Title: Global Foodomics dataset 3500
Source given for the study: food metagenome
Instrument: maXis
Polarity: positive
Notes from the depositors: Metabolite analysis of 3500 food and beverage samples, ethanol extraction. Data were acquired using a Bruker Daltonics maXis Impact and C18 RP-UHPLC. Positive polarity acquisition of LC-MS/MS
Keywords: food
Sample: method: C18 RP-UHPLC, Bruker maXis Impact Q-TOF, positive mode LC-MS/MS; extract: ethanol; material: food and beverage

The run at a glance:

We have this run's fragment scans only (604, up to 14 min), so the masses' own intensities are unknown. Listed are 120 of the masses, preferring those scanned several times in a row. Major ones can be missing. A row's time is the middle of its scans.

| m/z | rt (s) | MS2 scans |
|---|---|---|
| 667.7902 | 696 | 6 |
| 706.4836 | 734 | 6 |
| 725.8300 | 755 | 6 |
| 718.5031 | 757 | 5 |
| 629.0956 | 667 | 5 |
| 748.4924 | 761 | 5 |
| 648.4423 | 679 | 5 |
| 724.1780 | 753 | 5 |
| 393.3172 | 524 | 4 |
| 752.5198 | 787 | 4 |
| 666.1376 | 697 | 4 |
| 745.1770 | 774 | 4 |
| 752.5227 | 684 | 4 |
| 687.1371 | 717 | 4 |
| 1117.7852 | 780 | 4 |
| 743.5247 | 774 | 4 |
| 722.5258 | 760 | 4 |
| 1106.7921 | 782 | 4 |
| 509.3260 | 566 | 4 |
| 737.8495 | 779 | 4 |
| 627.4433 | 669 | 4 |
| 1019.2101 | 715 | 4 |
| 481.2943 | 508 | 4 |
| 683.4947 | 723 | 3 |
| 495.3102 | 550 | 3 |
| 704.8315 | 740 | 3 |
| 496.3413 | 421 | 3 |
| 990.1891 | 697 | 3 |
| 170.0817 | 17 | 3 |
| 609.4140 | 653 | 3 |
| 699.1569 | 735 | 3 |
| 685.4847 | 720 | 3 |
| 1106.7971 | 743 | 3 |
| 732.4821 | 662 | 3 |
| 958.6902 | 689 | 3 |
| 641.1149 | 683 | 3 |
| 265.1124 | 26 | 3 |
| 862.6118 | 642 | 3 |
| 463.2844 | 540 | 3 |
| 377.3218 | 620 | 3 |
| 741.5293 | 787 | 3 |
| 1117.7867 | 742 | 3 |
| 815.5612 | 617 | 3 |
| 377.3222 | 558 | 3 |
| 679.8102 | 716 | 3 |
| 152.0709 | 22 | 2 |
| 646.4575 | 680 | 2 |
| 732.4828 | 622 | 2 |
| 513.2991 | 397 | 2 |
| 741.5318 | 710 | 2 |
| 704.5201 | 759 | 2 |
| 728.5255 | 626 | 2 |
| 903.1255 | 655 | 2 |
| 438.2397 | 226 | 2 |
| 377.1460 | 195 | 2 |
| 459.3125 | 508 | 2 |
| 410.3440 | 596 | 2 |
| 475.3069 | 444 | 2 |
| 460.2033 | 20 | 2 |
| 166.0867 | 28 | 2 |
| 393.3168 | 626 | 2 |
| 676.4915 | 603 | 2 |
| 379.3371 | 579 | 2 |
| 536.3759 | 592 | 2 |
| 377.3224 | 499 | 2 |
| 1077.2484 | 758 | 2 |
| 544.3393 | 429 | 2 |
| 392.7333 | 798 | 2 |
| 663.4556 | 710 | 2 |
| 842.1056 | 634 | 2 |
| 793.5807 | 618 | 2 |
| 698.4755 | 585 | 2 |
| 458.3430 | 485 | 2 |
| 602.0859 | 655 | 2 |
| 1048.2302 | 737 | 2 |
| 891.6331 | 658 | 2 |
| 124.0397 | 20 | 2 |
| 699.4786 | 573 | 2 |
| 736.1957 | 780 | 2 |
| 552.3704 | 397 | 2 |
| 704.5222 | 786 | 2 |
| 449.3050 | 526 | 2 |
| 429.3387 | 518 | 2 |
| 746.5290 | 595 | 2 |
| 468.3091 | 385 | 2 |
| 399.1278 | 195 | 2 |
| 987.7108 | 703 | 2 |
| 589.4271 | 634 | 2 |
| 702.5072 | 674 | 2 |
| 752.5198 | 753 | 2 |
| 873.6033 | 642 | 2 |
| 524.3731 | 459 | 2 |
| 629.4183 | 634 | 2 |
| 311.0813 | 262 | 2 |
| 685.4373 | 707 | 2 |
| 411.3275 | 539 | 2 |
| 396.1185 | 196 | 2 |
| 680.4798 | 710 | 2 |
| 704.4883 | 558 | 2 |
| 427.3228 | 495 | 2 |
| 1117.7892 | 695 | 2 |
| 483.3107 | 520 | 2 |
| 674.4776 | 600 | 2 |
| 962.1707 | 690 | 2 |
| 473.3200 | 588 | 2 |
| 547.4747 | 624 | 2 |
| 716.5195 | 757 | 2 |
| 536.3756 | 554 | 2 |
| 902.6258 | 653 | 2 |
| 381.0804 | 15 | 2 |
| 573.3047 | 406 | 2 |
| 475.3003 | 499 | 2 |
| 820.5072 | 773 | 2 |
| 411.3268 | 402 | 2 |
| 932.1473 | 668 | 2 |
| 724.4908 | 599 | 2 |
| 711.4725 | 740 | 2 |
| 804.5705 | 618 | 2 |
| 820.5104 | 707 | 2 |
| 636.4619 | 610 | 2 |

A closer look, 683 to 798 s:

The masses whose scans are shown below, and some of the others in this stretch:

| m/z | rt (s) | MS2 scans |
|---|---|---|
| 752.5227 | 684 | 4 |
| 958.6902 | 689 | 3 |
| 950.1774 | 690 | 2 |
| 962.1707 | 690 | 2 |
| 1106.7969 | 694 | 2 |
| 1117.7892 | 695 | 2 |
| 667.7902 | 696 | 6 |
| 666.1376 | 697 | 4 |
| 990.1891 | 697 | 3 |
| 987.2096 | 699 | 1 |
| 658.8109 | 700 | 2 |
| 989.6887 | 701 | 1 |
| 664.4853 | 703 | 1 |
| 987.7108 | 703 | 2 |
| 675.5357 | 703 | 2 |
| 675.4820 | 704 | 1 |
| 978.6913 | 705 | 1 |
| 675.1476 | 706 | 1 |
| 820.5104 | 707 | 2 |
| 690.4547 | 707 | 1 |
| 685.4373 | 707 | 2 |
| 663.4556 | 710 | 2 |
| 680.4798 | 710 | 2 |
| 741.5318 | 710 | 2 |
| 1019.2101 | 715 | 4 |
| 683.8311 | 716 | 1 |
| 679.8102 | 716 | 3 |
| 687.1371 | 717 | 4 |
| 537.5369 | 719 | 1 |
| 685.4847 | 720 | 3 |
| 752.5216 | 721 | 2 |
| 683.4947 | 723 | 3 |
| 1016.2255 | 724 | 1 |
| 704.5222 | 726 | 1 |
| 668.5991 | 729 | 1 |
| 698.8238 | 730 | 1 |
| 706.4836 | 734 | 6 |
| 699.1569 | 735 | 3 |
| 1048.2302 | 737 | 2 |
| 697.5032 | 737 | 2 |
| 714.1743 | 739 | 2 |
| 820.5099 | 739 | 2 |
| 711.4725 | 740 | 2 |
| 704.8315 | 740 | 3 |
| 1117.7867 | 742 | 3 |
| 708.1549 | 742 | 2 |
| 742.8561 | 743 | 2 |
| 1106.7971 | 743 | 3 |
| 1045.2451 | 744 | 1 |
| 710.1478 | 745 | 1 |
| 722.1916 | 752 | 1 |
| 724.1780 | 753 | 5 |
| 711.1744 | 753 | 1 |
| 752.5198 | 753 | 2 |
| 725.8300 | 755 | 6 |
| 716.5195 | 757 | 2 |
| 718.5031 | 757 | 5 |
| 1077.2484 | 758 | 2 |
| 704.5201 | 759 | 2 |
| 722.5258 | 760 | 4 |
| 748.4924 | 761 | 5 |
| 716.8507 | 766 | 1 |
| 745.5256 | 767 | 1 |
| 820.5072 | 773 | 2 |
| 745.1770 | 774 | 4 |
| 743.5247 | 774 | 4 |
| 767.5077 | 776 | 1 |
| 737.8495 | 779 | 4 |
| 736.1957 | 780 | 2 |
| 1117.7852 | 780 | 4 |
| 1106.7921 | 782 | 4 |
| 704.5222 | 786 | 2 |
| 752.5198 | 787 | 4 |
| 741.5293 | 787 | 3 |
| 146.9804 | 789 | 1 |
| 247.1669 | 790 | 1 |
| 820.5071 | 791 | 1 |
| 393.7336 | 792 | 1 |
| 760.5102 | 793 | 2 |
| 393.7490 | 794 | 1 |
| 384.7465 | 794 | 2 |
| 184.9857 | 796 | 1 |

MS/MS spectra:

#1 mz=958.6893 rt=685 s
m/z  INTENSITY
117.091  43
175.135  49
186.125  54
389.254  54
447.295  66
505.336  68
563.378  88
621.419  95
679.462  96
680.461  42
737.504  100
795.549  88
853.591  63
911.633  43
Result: Not annotated.

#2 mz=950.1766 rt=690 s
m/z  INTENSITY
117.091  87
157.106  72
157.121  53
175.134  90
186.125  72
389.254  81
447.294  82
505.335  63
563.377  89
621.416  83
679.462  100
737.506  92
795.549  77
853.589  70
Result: No confident match or formula.

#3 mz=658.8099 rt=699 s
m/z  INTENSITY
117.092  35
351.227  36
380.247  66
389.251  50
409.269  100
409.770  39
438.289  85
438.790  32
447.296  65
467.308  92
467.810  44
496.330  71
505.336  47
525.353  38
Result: By mass alone: 117.092 C6H13O2+.

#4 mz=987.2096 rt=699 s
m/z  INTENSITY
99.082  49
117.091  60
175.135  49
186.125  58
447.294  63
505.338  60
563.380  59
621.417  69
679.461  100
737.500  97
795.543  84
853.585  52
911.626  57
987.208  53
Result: By mass alone: 117.091 C6H13O2+.

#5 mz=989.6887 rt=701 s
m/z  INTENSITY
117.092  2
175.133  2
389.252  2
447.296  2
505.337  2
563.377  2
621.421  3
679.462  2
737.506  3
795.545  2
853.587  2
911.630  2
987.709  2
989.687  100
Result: By mass alone: 117.092 C6H13O2+.

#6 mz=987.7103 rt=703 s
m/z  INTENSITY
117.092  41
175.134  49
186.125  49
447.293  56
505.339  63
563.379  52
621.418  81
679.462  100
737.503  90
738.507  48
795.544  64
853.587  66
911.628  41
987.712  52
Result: By mass alone: 117.092 C6H13O2+.

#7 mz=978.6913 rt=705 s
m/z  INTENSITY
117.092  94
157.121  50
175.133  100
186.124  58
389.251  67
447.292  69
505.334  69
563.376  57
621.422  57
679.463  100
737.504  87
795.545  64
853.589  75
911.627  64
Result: By mass alone: 117.092 C6H13O2+.

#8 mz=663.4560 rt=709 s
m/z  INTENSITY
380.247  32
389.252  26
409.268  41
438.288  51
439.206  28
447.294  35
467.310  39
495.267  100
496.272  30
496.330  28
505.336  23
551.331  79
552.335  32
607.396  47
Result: [M+H]+ of C42H63O4P; probably Tris(2,4-di-tert-butylphenyl)phosphate, CC(C)(C)c1ccc(OP(=O)(Oc2ccc(C(C)(C)C)cc2C(C)(C)C)Oc2ccc(C(C)(C)C)cc2C(C)(C)C)c(C(C)(C)C)c1 or a near isomer.

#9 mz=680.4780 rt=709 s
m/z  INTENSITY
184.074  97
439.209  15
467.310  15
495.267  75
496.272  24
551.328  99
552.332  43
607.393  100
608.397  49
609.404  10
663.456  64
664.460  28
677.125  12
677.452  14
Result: Comes out with scan 8, and the two masses fit one molecule, C42H63O4P, as [M+H]+ there and [M+NH4]+ here. The ion is then C42H67NO4P+.
Fragment ions:
  663.456 C42H64O4P+ loss of NH3
  607.393 C38H56O4P+ loss of C4H11N
  551.328 C34H48O4P+
  495.267 C30H40O4P+
  184.074 C5H15NO4P+

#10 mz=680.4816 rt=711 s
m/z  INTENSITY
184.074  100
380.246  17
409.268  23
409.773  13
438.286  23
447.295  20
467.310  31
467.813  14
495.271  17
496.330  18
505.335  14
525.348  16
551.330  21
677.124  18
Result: Comes out with scan 8, and the two masses fit one molecule, C42H63O4P, as [M+H]+ there and [M+NH4]+ here. That would make the ion C42H67NO4P+.
Fragment ions:
  551.330 C34H48O4P+
  525.348 C33H50O3P+
  184.074 C5H15NO4P+

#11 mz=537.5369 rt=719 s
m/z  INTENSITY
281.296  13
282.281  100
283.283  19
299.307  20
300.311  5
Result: Tentatively N-[2-(hexadecanoylamino)ethyl]hexadecanamide, CCCCCCCCCCCCCCCC(=O)NCCNC(=O)CCCCCCCCCCCCCCC or a related isomer (C34H68N2O2, [M+H]+). Class: Fatty Acyls.
Fragment ions:
  299.307 C18H39N2O+
  282.281 C18H36NO+
  281.296 C18H37N2+

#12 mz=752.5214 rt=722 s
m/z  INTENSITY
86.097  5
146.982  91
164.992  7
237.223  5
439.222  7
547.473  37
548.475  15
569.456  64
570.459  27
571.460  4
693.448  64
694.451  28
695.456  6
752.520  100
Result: Likely formula C40H76NO8P ([M+Na]+, ion C40H76NNaO8P+).
Fragment ions:
  752.520 C40H76NNaO8P+ precursor
  693.448 C37H67NaO8P+ loss of C3H9N
  439.222 C21H37NaO6P+
  237.223 C16H29O+
  164.992 C2H7NaO5P+
  146.982 C2H5NaO4P+
  86.097 C5H12N+

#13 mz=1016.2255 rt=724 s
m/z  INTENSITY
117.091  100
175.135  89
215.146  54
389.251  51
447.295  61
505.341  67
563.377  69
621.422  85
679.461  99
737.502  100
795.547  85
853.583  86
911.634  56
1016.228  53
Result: Not annotated.

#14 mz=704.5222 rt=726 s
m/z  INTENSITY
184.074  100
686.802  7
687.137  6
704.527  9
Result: PC 30:1, C38H74NO8P, [M+H]+; phosphatidylcholine by its class-specific fragments.
Fragment ions:
  704.527 C38H75NO8P+ precursor
  184.074 C5H15NO4P+

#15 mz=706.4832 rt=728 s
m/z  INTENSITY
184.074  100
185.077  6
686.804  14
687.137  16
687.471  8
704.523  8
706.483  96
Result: Level 3: PC O-32:7 | C40H68NO7P | [M+H]+.
Fragment ions:
  706.483 C40H69NO7P+ precursor
  184.074 C5H15NO4P+

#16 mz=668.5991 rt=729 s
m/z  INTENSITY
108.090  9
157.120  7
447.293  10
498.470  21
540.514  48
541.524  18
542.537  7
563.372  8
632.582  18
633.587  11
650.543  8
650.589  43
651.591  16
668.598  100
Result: Likely inorganic or metal-containing ion.

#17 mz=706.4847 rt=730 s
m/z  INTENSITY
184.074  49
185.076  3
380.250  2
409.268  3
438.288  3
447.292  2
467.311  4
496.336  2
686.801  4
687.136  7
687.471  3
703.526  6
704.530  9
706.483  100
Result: Level 3: PC O-32:7 | C40H68NO7P | [M+H]+. Sum composition; the individual chains are not resolved.
Fragment ions:
  706.483 C40H69NO7P+ precursor
  184.074 C5H15NO4P+

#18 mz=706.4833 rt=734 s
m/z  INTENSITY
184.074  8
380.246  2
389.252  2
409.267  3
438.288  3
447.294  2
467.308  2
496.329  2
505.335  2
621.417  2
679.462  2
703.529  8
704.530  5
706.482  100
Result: [M+H]+ of PC O-32:7, C40H68NO7P (rule-based lipid annotation).
Fragment ions:
  706.482 C40H69NO7P+ precursor
  679.462 C38H66NO7P+•
  621.417 C35H60NO6P+•
  505.335 C29H48NO4P+•
  184.074 C5H15NO4P+

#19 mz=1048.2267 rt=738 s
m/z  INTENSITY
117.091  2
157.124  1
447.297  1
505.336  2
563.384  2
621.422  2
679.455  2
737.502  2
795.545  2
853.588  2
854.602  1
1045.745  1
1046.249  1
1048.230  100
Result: By mass alone: 157.124 C9H17O2+.

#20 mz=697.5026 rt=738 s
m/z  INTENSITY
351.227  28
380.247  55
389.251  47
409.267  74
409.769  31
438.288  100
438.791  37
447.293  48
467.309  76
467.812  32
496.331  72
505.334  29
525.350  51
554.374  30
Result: Likely inorganic or metal-containing ion. A better scan would help confirm this.

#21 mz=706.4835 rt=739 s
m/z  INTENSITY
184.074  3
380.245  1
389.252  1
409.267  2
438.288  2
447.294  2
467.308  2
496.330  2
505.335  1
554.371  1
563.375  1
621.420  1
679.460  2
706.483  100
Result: Level 3: PC O-32:7 | C40H68NO7P | [M+H]+.
Fragment ions:
  706.483 C40H69NO7P+ precursor
  679.460 C38H66NO7P+•
  621.420 C35H60NO6P+•
  563.375 C32H54NO5P+•
  505.335 C29H48NO4P+•
  184.074 C5H15NO4P+

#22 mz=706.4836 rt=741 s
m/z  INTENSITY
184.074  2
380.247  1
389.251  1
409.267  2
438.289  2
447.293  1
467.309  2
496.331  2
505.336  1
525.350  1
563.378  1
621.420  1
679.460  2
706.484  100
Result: Lipid: PC O-32:7 (C40H68NO7P, [M+H]+). Only the total of carbons and double bonds is known.
Fragment ions:
  706.484 C40H69NO7P+ precursor
  679.460 C38H66NO7P+•
  621.420 C35H60NO6P+•
  563.378 C32H54NO5P+•
  505.336 C29H48NO4P+•
  447.293 C26H42NO3P+•
  380.247 C22H37O3P+•
  184.074 C5H15NO4P+

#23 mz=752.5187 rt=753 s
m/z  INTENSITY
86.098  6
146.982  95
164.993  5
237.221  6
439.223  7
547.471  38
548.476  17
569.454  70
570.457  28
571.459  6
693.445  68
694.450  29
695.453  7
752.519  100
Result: Likely formula C40H76NO8P ([M+Na]+, ion C40H76NNaO8P+).
Fragment ions:
  752.519 C40H76NNaO8P+ precursor
  439.223 C21H37NaO6P+
  237.221 C16H29O+
  164.993 C2H7NaO5P+
  146.982 C2H5NaO4P+
  86.098 C5H12N+

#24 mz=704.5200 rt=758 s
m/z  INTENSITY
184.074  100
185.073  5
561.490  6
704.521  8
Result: PC 30:1, C38H74NO8P, [M+H]+; phosphatidylcholine by its class-specific fragments. Sum composition; the individual chains are not resolved.
Fragment ions:
  704.521 C38H75NO8P+ precursor
  561.490 C36H65O4+
  184.074 C5H15NO4P+

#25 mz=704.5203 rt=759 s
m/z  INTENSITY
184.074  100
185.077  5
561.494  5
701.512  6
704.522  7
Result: [M+H]+ of PC 30:1, C38H74NO8P (rule-based lipid annotation). Only the total of carbons and double bonds is known.
Fragment ions:
  704.522 C38H75NO8P+ precursor
  184.074 C5H15NO4P+

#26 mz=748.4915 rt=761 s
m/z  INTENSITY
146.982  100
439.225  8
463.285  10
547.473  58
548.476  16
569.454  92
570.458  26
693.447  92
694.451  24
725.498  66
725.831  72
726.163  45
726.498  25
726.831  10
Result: Ranked ion formulas (unconfirmed): C40H72NNaO8P+, score 0.19.

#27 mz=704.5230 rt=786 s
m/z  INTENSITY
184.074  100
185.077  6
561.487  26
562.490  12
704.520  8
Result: Fragments are those of a phosphatidylcholine. Mass fits PC 30:1, C38H74NO8P, as [M+H]+. Sum composition; the individual chains are not resolved.
Fragment ions:
  704.520 C38H75NO8P+ precursor
  561.487 C36H65O4+
  184.074 C5H15NO4P+

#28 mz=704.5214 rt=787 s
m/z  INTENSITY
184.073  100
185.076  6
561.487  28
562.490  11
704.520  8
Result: [M+H]+ of PC 30:1, C38H74NO8P (rule-based lipid annotation). Sum composition; the individual chains are not resolved.
Fragment ions:
  704.520 C38H75NO8P+ precursor
  561.487 C36H65O4+
  184.073 C5H15NO4P+

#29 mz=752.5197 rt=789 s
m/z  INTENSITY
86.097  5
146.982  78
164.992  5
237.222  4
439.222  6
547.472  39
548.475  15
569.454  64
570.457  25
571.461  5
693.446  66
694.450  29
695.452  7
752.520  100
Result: Best ion formula, uncertain: C40H76NNaO8P+. Class: Glycerophospholipids.
Fragment ions:
  752.520 C40H76NNaO8P+ precursor
  693.446 C37H67NaO8P+ loss of C3H9N
  439.222 C21H37NaO6P+
  237.222 C16H29O+
  164.992 C2H7NaO5P+
  146.982 C2H5NaO4P+
  86.097 C5H12N+

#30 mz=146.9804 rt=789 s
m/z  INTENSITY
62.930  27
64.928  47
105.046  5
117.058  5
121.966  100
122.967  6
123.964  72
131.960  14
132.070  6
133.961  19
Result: Likely inorganic or metal-containing ion.

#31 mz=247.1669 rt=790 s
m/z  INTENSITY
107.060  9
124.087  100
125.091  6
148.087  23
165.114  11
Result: Best ion formula, uncertain: C12H19N6+.
Fragment ions:
  165.114 C8H13N4+ loss of C4H6N2
  148.087 C8H10N3+ loss of C4H9N3
  124.087 C6H10N3+
  107.060 C6H7N2+

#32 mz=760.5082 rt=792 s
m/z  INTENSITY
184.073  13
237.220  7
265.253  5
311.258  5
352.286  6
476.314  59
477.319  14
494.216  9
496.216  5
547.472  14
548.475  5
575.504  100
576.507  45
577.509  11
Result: Likely formula C40H74NO10P ([M+H]+, ion C40H75NO10P+).
Fragment ions:
  575.504 C37H67O4+
  547.472 C35H63O4+
  494.216 C21H37NO10P+
  476.314 C24H47NO6P+
  352.286 C21H38NO3+
  311.258 C19H35O3+
  265.253 C18H33O+
  184.073 C5H15NO4P+

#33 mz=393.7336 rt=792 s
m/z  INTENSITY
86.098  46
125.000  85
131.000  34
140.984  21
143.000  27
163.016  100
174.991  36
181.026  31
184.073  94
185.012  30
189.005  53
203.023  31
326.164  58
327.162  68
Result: By mass alone: 86.098 C5H12N+.

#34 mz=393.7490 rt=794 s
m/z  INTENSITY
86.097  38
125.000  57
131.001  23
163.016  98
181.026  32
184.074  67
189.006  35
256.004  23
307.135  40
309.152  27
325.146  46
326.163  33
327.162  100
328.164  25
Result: By mass alone: 86.097 C5H12N+.

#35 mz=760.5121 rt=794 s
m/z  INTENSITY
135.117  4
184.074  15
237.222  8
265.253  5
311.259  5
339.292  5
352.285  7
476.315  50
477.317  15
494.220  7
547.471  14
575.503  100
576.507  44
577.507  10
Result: Fragments are those of a phosphatidylserine. Mass fits PS 34:2, C40H74NO10P, as [M+H]+. Sum composition; the individual chains are not resolved.
Fragment ions:
  575.503 C37H67O4+
  476.315 C24H47NO6P+
  352.285 C21H38NO3+
  339.292 C21H39O3+
  311.259 C19H35O3+
  265.253 C18H33O+
  237.222 C16H29O+
  135.117 C10H15+

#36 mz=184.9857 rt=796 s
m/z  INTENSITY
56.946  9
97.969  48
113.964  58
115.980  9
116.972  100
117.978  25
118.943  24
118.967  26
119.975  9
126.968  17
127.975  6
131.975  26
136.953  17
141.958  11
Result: Likely inorganic or metal-containing ion. A better scan would help confirm this.

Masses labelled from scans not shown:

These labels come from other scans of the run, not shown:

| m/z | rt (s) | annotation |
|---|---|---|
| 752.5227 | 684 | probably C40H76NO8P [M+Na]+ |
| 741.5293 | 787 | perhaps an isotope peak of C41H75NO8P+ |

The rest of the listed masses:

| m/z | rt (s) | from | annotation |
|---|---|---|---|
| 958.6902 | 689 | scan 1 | unassigned |
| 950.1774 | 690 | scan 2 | unassigned |
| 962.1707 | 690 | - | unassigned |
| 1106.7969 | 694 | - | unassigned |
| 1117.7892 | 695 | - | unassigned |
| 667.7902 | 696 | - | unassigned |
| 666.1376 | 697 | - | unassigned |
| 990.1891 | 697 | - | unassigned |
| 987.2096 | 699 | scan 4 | unassigned |
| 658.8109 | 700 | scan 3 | unassigned |
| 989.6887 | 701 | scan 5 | unassigned |
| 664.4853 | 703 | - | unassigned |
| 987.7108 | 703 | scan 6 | unassigned |
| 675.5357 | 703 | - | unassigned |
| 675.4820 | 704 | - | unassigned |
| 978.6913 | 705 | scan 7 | unassigned |
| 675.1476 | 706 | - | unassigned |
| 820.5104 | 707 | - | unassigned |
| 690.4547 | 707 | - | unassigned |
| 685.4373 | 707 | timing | probably [M+Na]+ of the molecule that gives 663.4556 (likely Tris(2,4-di-tert-butylphenyl)phosphate or an isomer), usually a lab contaminant |
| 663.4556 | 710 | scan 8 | likely Tris(2,4-di-tert-butylphenyl)phosphate or an isomer, C42H63O4P [M+H]+, usually a lab contaminant |
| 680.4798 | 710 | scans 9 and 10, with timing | probably [M+NH4]+ of the molecule that gives 663.4556 (likely Tris(2,4-di-tert-butylphenyl)phosphate or an isomer), usually a lab contaminant |
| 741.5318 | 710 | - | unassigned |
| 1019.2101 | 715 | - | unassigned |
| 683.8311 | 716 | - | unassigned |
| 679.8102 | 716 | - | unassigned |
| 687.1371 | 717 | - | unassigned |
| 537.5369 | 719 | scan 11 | tentatively N-[2-(hexadecanoylamino)ethyl]hexadecanamide or an isomer, C34H68N2O2 [M+H]+, usually a lab contaminant |
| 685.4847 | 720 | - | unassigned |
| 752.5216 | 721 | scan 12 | probably C40H76NO8P [M+Na]+ |
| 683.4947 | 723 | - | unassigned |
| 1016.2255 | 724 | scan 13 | unassigned |
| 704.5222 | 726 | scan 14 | PC 30:1, C38H74NO8P [M+H]+ |
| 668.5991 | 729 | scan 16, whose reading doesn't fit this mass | unassigned |
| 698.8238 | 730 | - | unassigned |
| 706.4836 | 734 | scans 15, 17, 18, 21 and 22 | PC O-32:7, C40H68NO7P [M+H]+ |
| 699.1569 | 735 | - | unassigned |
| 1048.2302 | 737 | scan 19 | unassigned |
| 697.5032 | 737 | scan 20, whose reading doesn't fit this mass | unassigned |
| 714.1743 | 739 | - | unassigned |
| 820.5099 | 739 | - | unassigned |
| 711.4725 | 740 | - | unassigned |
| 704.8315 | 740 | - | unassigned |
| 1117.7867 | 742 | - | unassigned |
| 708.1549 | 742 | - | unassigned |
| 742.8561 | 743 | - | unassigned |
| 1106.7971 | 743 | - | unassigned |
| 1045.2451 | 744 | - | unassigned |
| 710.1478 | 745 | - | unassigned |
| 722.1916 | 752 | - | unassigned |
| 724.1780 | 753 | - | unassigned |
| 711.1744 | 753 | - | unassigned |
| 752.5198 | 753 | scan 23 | probably C40H76NO8P [M+Na]+ |
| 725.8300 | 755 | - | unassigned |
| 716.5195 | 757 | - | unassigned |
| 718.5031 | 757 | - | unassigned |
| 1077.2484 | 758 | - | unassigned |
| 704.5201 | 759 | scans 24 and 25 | PC 30:1, C38H74NO8P [M+H]+ |
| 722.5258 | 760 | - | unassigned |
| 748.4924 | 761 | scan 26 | unassigned |
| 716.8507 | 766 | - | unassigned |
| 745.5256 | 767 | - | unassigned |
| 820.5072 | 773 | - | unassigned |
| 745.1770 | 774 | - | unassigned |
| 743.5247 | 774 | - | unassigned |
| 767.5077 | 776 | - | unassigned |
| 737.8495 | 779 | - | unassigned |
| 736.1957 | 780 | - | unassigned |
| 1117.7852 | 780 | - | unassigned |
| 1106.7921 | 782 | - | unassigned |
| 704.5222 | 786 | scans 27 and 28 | PC 30:1, C38H74NO8P [M+H]+ |
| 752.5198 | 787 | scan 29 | tentatively C40H76NNaO8P+ |
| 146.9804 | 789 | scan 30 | probably an inorganic or metal-containing ion |
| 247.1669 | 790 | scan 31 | tentatively C12H19N6+ |
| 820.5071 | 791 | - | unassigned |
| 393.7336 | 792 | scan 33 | unassigned |
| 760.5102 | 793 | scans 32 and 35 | PS 34:2, C40H74NO10P [M+H]+ |
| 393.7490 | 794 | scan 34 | unassigned |
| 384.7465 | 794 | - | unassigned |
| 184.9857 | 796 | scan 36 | probably an inorganic or metal-containing ion |

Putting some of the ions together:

- At 710 s, 3 masses probably come from one molecule, likely Tris(2,4-di-tert-butylphenyl)phosphate or an isomer (C42H63O4P), usually a lab contaminant: 663.4556 [M+H]+, 685.4373 [M+Na]+ and 680.4798 [M+NH4]+.